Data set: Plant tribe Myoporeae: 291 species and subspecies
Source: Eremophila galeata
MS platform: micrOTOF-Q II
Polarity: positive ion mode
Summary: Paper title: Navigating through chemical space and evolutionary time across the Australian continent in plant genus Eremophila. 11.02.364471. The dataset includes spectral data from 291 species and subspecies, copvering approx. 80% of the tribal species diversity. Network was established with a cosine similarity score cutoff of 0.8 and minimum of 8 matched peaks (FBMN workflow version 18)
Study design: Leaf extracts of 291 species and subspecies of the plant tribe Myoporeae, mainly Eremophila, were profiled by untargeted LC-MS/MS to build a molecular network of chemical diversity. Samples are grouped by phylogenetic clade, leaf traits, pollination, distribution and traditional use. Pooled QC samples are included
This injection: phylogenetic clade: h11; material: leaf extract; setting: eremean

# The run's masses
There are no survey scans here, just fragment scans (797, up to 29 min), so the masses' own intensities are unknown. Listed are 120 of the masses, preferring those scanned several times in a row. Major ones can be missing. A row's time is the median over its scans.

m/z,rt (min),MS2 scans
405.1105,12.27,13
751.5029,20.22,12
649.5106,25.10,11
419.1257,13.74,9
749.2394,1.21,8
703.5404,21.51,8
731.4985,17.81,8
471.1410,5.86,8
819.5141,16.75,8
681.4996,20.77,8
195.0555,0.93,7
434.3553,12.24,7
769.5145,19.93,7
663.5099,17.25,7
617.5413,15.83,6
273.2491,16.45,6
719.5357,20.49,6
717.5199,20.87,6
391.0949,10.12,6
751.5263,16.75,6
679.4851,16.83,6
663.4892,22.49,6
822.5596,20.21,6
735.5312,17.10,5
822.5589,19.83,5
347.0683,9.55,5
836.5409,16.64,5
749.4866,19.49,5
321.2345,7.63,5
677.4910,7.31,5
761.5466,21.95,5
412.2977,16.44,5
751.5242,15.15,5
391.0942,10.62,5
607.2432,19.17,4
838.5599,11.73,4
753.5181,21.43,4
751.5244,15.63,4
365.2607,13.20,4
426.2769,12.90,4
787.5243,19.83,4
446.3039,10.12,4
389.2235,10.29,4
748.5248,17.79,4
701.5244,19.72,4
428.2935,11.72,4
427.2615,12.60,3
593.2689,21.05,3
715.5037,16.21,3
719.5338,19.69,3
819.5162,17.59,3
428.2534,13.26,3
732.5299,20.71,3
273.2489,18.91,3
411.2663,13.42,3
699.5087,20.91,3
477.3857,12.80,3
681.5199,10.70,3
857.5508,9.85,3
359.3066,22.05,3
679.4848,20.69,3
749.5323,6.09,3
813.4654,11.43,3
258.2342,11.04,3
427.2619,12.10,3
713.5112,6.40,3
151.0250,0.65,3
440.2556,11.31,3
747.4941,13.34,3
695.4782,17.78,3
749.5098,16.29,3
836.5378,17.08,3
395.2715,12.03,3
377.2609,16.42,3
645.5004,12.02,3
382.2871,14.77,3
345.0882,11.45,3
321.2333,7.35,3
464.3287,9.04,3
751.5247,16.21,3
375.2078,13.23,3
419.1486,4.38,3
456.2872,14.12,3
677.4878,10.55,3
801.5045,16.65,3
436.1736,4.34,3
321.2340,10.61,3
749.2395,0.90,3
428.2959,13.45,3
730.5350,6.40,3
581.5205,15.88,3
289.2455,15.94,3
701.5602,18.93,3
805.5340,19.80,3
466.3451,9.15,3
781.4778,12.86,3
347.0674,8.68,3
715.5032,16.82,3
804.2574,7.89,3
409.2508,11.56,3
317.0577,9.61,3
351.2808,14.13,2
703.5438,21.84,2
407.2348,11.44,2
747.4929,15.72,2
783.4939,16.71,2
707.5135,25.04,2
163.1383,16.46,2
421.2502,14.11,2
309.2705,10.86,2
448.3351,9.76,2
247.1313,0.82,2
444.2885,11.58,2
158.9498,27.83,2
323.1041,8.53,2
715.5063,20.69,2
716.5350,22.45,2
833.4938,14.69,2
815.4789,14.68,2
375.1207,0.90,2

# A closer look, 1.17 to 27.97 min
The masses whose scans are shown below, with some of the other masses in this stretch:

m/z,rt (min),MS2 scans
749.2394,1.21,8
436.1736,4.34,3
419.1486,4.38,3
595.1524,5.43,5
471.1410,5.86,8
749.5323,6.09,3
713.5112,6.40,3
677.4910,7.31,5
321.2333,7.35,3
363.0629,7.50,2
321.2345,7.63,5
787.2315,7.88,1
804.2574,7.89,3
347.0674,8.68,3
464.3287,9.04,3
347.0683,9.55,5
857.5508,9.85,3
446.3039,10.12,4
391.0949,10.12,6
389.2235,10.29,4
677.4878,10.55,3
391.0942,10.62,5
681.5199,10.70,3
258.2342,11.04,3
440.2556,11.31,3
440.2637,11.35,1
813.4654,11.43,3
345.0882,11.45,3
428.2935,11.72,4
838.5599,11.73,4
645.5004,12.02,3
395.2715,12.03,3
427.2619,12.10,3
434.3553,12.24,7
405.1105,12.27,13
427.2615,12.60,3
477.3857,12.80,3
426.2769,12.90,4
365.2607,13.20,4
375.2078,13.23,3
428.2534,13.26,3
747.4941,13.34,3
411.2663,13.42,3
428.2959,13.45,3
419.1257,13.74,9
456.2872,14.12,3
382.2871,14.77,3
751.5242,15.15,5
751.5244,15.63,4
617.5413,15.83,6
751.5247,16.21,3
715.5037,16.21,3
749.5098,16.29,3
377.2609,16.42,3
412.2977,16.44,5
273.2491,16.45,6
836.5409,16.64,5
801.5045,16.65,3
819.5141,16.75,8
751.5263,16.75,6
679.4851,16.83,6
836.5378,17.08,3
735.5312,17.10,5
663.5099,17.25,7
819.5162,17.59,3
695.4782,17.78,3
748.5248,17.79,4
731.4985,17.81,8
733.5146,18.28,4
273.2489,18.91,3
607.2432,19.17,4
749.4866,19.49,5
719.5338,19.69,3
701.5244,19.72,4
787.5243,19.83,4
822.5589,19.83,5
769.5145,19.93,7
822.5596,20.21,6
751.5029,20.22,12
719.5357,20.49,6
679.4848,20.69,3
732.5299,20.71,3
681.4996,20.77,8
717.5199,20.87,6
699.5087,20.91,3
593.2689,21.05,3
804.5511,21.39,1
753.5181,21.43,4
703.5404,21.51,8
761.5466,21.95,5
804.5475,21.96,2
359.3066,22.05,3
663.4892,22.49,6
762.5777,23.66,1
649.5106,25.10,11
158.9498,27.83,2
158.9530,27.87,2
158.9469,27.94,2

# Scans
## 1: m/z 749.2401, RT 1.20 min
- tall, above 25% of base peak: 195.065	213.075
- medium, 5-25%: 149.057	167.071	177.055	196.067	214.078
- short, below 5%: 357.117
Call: Best ion formula, uncertain: C32H45O20+. A better scan would help confirm this. Estimated probability 0.57.
Ranked candidates for C16H22O10 [2M+H]+:
  Swertiamarin, C=CC1C(OC2OC(CO)C(O)C(O)C2O)OC=C2C(=O)OCCC21O, p=0.20
  CC1CC(=O)C2(O)C(C=O)=COC(OC3OC(CO)C(O)C(O)C3O)C12 (in silico), p=0.04
  not listed, p=0.76

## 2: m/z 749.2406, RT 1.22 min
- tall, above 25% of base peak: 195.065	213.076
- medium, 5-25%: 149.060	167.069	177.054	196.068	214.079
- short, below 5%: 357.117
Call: Best ion formula, uncertain: C32H45O20+. A better scan would help confirm this. Estimated probability 0.60.
Ranked candidates for C16H22O10 [2M+H]+:
  Swertiamarin, C=CC1C(OC2OC(CO)C(O)C(O)C2O)OC=C2C(=O)OCCC21O, p=0.20
  CC1CC(=O)C2(O)C(C=O)=COC(OC3OC(CO)C(O)C(O)C3O)C12 (in silico), p=0.04
  not listed, p=0.76

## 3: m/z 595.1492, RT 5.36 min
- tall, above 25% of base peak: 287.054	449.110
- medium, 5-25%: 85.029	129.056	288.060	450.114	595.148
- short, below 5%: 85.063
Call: Fragments: 449.110 C21H21O11+, 287.054 C15H11O6+. Ion C30H27O13+, likely [M+H]+ of C30H26O13; structure open. Estimated probability 0.73. Likely class: Flavonoids.
Ranked candidates for C30H26O13 [M+H]+:
  Tiliroside, O=C(C=Cc1ccc(O)cc1)OCC1OC(Oc2c(-c3ccc(O)cc3)oc3cc(O)cc(O)c3c2=O)C(O)C(O)C1O, p=0.10
  buddlenoid A, O=C(C=Cc1ccc(O)cc1)OCC1OC(Oc2cc(O)c3c(=O)c(O)c(-c4ccc(O)cc4)oc3c2)C(O)C(O)C1O, p=0.05
  O=C(C=Cc1ccc(O)cc1)OCC1OC(Oc2cc3c(O)cc(=O)cc-3oc2-c2ccc(O)c(O)c2)C(O)C(O)C1O, p=0.04
  7-O-(4-Hydroxycinnamoyl) astragalin, O=C(C=Cc1ccc(O)cc1)Oc1cc(O)c2c(=O)c(OC3OC(CO)C(O)C(O)C3O)c(-c3ccc(O)cc3)oc2c1, p=0.03
  not listed, p=0.78

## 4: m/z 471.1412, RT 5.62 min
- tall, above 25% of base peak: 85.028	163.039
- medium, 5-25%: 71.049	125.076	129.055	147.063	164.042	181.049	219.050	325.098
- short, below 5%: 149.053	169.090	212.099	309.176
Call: Likely metal adduct ion. Estimated probability 0.58.

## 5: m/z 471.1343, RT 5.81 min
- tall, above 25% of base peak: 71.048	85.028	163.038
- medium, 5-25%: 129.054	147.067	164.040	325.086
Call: Likely metal adduct ion. Estimated probability 0.58.

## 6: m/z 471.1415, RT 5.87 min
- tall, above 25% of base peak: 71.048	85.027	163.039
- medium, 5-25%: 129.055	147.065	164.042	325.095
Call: Likely metal adduct ion. Estimated probability 0.58.

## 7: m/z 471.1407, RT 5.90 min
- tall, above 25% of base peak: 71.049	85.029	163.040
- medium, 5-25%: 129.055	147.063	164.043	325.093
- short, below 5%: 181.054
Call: Likely metal adduct ion. Estimated probability 0.58.

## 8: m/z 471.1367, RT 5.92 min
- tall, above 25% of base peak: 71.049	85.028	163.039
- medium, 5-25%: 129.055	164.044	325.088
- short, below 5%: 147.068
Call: Likely metal adduct ion. Estimated probability 0.58.

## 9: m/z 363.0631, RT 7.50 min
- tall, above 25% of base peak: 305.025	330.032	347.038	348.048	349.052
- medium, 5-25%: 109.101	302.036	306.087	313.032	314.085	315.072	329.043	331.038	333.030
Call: Likely metal adduct ion. Estimated probability 0.63.

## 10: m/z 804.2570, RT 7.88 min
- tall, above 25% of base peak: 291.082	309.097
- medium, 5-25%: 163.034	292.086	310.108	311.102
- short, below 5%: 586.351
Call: Best ion formula, uncertain: C34H46NO21+. A better scan would help confirm this. Estimated probability 0.76.

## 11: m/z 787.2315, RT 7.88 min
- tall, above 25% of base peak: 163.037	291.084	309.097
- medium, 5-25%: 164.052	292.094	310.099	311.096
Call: Best ion formula, uncertain: C34H43O21+. Another ion of the same compound would help confirm this. Estimated probability 0.51.

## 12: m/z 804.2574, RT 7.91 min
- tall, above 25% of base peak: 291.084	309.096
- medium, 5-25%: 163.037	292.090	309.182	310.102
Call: Best ion formula, uncertain: C34H46NO21+. A better scan would help confirm this. Estimated probability 0.76.

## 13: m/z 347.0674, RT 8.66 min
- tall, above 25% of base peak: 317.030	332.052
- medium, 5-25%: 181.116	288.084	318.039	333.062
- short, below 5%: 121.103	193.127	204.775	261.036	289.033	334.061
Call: Likely metal adduct ion. A better scan would help confirm this. Estimated probability 0.63.

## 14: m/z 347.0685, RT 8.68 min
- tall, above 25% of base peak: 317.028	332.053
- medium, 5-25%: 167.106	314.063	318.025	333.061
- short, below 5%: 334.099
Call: Likely metal adduct ion. A better scan would help confirm this. Estimated probability 0.54.

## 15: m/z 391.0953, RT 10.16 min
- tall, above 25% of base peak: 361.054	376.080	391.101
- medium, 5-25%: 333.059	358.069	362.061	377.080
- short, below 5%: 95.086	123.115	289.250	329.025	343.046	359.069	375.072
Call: Likely metal adduct ion. Estimated probability 0.60.

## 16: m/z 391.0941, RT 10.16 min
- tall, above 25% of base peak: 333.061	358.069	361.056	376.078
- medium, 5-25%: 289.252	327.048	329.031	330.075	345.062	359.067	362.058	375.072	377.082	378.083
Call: Likely metal adduct ion. Estimated probability 0.60.

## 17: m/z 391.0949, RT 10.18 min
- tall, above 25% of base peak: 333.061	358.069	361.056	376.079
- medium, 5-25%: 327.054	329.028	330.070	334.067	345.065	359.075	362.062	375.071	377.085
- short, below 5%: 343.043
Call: Likely metal adduct ion. Estimated probability 0.60.

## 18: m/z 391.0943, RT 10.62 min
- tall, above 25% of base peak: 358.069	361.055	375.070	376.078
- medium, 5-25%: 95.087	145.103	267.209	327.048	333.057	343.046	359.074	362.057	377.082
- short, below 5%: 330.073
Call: Likely metal adduct ion. Estimated probability 0.60.

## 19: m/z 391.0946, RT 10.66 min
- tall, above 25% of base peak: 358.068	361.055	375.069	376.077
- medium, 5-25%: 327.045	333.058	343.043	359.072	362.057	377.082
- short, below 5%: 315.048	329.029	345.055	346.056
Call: Likely metal adduct ion. Estimated probability 0.60.

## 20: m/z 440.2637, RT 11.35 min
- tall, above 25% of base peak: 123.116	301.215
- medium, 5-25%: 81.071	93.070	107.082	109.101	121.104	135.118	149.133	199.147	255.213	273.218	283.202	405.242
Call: Fragments: 301.215 C20H29O2+, 273.218 C19H29O+, 199.147 C15H19+, 109.101 C8H13+, 93.070 C7H9+, 81.071 C6H9+. Best ion formula, uncertain: C23H38NO7+. Estimated probability 0.61.

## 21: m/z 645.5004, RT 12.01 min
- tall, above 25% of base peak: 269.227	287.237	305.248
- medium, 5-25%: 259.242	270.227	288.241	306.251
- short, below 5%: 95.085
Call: Assigned product ions: 305.248 C20H33O2+, 287.237 C20H31O+, 269.227 C20H29+, 259.242 C19H31+, 95.085 C7H11+. Best ion formula, uncertain: C40H69O6+. Estimated probability 0.66.
Ranked candidates for C20H34O3 [2M+H]+:
  CC1(C)CC(O)CC2(C)C1C(O)CC13CC(CCC12)C(C)(O)C3, p=0.05
  Trichodermanin D, CC1CCC2(O)CC3(C)CC(O)C4C3C1(CCC4(C)O)C2(C)C, p=0.05
  CC12CC(O)C(O)CC1CCC1C2CCC2(C)C1CCC2(C)O, p=0.04
  not listed, p=0.86

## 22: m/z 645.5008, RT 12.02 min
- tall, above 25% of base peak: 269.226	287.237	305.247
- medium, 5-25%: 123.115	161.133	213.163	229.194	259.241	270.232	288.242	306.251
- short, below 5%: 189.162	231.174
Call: Fragments: 305.247 C20H33O2+, 287.237 C20H31O+, 269.226 C20H29+, 229.194 C17H25+. Best ion formula, uncertain: C40H69O6+. Estimated probability 0.66.

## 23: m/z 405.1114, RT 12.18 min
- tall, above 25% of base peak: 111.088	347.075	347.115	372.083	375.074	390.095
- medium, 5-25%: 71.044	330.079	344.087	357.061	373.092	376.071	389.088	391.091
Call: Assigned product ions: 389.088 C19H17O9+, 375.074 C18H15O9+, 373.092 C19H17O8+, 357.061 C18H13O8+, 347.115 C18H19O7+, 347.075 C17H15O8+. Tentatively 5,3'-Dihydroxy-3,6,7,4',5'-pentamethoxyflavone, COc1cc(-c2oc3cc(OC)c(OC)c(O)c3c(=O)c2OC)cc(O)c1OC or a related isomer (C20H20O9, [M+H]+). Estimated probability 0.52. Likely class: Flavonoids.

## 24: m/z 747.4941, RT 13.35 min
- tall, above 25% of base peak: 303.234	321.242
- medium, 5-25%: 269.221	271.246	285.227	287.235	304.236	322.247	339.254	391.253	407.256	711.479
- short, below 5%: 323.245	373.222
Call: Assigned ions: 339.254 C20H35O4+, 321.242 C20H33O3+, 303.234 C20H31O2+. Best ion formula, uncertain: C43H72O8P+. Estimated probability 0.58.

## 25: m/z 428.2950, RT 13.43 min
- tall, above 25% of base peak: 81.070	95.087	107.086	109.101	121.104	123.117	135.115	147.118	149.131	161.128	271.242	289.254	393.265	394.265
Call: Assigned product ions: 393.265 C23H37O5+, 289.254 C20H33O+, 81.070 C6H9+. Best ion formula, uncertain: C23H42NO6+. Estimated probability 0.51.

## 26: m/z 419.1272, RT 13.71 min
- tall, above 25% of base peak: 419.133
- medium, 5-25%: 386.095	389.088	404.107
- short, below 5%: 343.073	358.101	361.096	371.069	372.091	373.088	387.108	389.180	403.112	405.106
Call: Probably not a sample metabolite as such: iron adduct ion, FeC16H29NO8+. Estimated probability 0.66.

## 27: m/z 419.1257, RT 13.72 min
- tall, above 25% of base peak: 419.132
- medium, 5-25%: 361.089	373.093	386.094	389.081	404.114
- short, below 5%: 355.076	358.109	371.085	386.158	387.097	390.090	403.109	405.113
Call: Probably not a sample metabolite as such: iron adduct ion, FeC16H29NO8+. Estimated probability 0.66.

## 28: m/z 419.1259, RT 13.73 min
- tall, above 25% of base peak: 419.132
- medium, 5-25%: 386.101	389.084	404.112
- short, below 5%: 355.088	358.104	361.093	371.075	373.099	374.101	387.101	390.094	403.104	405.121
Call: Probably not a sample metabolite as such: iron adduct ion, FeC16H29NO8+. Estimated probability 0.66.

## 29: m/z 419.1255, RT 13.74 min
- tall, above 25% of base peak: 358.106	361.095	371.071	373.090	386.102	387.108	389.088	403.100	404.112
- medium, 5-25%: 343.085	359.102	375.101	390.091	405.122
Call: Probably not a sample metabolite as such: iron adduct ion, FeC16H29NO8+. Estimated probability 0.66.

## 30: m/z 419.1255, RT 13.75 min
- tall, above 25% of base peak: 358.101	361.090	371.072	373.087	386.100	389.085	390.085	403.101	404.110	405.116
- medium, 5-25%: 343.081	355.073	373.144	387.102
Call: Probably not a sample metabolite as such: iron adduct ion, FeC16H29NO8+. Estimated probability 0.66.

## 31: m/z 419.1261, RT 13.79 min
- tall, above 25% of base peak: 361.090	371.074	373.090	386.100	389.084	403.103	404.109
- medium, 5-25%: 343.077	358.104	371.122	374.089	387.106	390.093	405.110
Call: Probably not a sample metabolite as such: iron adduct ion, FeC16H29NO8+. Estimated probability 0.66.

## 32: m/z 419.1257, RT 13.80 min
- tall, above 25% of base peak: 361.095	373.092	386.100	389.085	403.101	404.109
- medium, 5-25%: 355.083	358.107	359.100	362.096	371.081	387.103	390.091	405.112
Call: Probably not a sample metabolite as such: iron adduct ion, FeC16H29NO8+. Estimated probability 0.66.

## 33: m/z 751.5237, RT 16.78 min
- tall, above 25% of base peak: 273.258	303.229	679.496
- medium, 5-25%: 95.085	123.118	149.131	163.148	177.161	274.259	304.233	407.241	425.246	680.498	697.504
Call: Assigned ions: 303.229 C20H31O2+, 273.258 C20H33+. Best ion formula, uncertain: C43H76O8P+. Estimated probability 0.51.

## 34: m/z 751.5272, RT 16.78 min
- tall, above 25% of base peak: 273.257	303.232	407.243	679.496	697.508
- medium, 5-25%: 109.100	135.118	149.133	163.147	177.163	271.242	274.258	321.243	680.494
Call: Peaks explained: 321.243 C20H33O3+, 303.232 C20H31O2+, 273.257 C20H33+. Best ion formula, uncertain: C43H76O8P+. Estimated probability 0.51.

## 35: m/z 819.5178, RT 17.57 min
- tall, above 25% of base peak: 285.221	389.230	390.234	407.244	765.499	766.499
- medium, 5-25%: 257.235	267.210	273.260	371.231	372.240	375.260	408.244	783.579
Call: Peaks explained: 407.244 C23H35O6+, 285.221 C20H29O+, 273.260 C20H33+. Best ion formula, uncertain: C46H76O10P+.

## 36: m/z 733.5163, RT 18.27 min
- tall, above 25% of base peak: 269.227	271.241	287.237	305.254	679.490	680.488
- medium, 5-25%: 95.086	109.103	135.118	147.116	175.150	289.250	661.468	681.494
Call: Mass differences fit 3 H2O to 679.490. Peaks explained: 289.250 C20H33O+, 287.237 C20H31O+, 271.241 C20H31+, 269.227 C20H29+, 147.116 C11H15+, 95.086 C7H11+. Best ion formula, uncertain: C43H74O7P+. Estimated probability 0.65.

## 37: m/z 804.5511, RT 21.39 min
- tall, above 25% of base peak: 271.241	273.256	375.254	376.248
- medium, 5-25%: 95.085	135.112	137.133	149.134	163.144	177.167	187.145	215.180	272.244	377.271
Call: Fragment formulas: 376.248 C22H34NO4+, 375.254 C23H35O4+, 273.256 C20H33+, 271.241 C20H31+. Best ion formula, uncertain: C46H79NO8P+. Estimated probability 0.59.
Ranked candidates for C46H78NO8P [M+H]+:
  2,3-bis-O-(geranylgeranyl)-glycero-3-phospho-serine, CC(C)=CCCC(C)=CCCC(C)=CCCC(C)=CCOCC(COP(=O)(O)OCC(N)C(=O)O)OCC=C(C)CCC=C(C)CCC=C(C)CCC=C(C)C, p=0.43
  not listed, p=0.57

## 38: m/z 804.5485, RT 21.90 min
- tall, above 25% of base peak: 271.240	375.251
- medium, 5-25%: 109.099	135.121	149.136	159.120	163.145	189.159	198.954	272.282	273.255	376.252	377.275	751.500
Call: Fragment formulas: 751.500 C46H72O6P+, 375.251 C23H35O4+, 273.255 C20H33+, 271.240 C20H31+. Best ion formula, uncertain: C46H79NO8P+. Estimated probability 0.51.

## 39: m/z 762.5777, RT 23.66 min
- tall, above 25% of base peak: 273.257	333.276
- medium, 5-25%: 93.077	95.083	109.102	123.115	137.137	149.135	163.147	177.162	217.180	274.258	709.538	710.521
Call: Assigned product ions: 333.276 C22H37O2+, 273.257 C20H33+, 177.162 C13H21+. Tentatively the lipid PE O-40:5 (C45H82NO7P, [M+H-H2O]+). Estimated probability 0.58.

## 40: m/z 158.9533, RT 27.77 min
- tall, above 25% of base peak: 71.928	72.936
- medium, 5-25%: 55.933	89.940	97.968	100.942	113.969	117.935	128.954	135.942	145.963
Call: Likely inorganic or metal-containing ion. Estimated probability 0.80.

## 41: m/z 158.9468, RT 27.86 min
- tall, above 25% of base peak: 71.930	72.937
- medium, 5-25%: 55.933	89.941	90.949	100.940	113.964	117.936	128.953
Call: Likely inorganic or metal-containing ion. Estimated probability 0.80.

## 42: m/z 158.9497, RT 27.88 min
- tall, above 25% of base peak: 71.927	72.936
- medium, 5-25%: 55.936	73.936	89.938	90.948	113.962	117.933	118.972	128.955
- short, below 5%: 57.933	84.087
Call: Likely inorganic or metal-containing ion. Estimated probability 0.80.

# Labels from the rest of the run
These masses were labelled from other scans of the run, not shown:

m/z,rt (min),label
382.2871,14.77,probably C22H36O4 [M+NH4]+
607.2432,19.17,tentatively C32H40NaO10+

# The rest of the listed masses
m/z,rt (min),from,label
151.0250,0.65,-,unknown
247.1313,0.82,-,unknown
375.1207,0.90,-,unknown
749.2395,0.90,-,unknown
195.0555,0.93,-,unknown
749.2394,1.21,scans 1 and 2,tentatively C32H45O20+
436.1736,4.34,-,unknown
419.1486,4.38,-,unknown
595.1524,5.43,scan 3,probably C30H26O13 [M+H]+
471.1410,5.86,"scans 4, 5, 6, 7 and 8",probably a metal adduct ion
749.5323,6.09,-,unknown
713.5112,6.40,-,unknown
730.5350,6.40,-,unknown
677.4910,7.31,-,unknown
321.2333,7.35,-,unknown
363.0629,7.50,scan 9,probably a metal adduct ion
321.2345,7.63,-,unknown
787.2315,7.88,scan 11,tentatively C34H43O21+
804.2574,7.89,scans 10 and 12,tentatively C34H46NO21+
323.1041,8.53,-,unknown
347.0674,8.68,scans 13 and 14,probably a metal adduct ion
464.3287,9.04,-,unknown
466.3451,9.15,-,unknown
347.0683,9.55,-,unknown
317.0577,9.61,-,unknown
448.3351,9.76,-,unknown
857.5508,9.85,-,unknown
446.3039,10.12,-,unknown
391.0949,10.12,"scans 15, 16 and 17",probably a metal adduct ion
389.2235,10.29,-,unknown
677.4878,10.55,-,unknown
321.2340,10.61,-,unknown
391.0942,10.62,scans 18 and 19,probably a metal adduct ion
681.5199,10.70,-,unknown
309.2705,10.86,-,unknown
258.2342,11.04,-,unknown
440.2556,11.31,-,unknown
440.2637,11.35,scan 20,tentatively C23H38NO7+
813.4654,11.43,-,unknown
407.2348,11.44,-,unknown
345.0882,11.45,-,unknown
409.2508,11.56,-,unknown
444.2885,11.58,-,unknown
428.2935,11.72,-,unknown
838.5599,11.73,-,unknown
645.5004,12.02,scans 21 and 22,tentatively C40H69O6+
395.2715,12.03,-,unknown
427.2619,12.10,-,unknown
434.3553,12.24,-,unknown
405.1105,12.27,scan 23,"tentatively 5,3'-Dihydroxy-3,6,7,4',5'-pentamethoxyflavone or an isomer, C20H20O9 [M+H]+"
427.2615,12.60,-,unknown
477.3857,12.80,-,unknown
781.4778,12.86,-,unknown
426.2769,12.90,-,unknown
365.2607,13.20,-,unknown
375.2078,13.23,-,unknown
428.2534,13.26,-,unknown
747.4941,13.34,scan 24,tentatively C43H72O8P+
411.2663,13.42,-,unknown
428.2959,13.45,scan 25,tentatively C23H42NO6+
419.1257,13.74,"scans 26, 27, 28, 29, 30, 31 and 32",probably an iron adduct ion
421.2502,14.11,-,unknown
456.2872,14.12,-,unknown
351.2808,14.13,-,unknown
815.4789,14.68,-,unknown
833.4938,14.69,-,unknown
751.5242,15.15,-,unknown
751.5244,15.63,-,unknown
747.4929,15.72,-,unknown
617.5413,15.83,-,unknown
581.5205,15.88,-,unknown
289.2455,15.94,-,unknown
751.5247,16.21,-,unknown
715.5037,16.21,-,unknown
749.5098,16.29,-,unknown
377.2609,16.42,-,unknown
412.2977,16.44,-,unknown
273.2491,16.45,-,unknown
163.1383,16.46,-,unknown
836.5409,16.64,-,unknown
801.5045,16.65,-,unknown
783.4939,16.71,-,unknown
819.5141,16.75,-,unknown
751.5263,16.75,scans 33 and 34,tentatively C43H76O8P+
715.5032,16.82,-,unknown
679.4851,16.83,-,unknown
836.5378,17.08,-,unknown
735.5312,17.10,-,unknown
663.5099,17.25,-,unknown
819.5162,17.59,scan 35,tentatively C46H76O10P+
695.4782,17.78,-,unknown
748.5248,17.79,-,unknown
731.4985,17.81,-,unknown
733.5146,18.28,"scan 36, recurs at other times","tentatively C43H74O7P+ (perhaps background, or a peak's tail)"
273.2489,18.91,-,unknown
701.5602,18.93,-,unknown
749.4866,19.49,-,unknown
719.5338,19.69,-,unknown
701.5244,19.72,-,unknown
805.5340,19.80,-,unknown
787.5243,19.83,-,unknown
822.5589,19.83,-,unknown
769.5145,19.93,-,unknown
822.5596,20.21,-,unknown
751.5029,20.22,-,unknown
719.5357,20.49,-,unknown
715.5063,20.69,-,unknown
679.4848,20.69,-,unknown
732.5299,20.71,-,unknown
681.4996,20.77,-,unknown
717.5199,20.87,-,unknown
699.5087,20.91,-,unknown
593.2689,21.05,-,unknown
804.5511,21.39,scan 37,tentatively C46H79NO8P+
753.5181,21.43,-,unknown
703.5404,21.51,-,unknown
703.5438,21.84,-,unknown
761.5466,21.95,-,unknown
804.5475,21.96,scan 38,tentatively C46H79NO8P+
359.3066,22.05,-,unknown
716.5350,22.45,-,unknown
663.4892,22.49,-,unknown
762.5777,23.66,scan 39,"tentatively PE O-40:5, C45H82NO7P [M+H-H2O]+"
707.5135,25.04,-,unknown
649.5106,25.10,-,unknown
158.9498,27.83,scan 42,probably an inorganic or metal-containing ion
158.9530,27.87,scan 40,probably an inorganic or metal-containing ion
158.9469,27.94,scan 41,probably an inorganic or metal-containing ion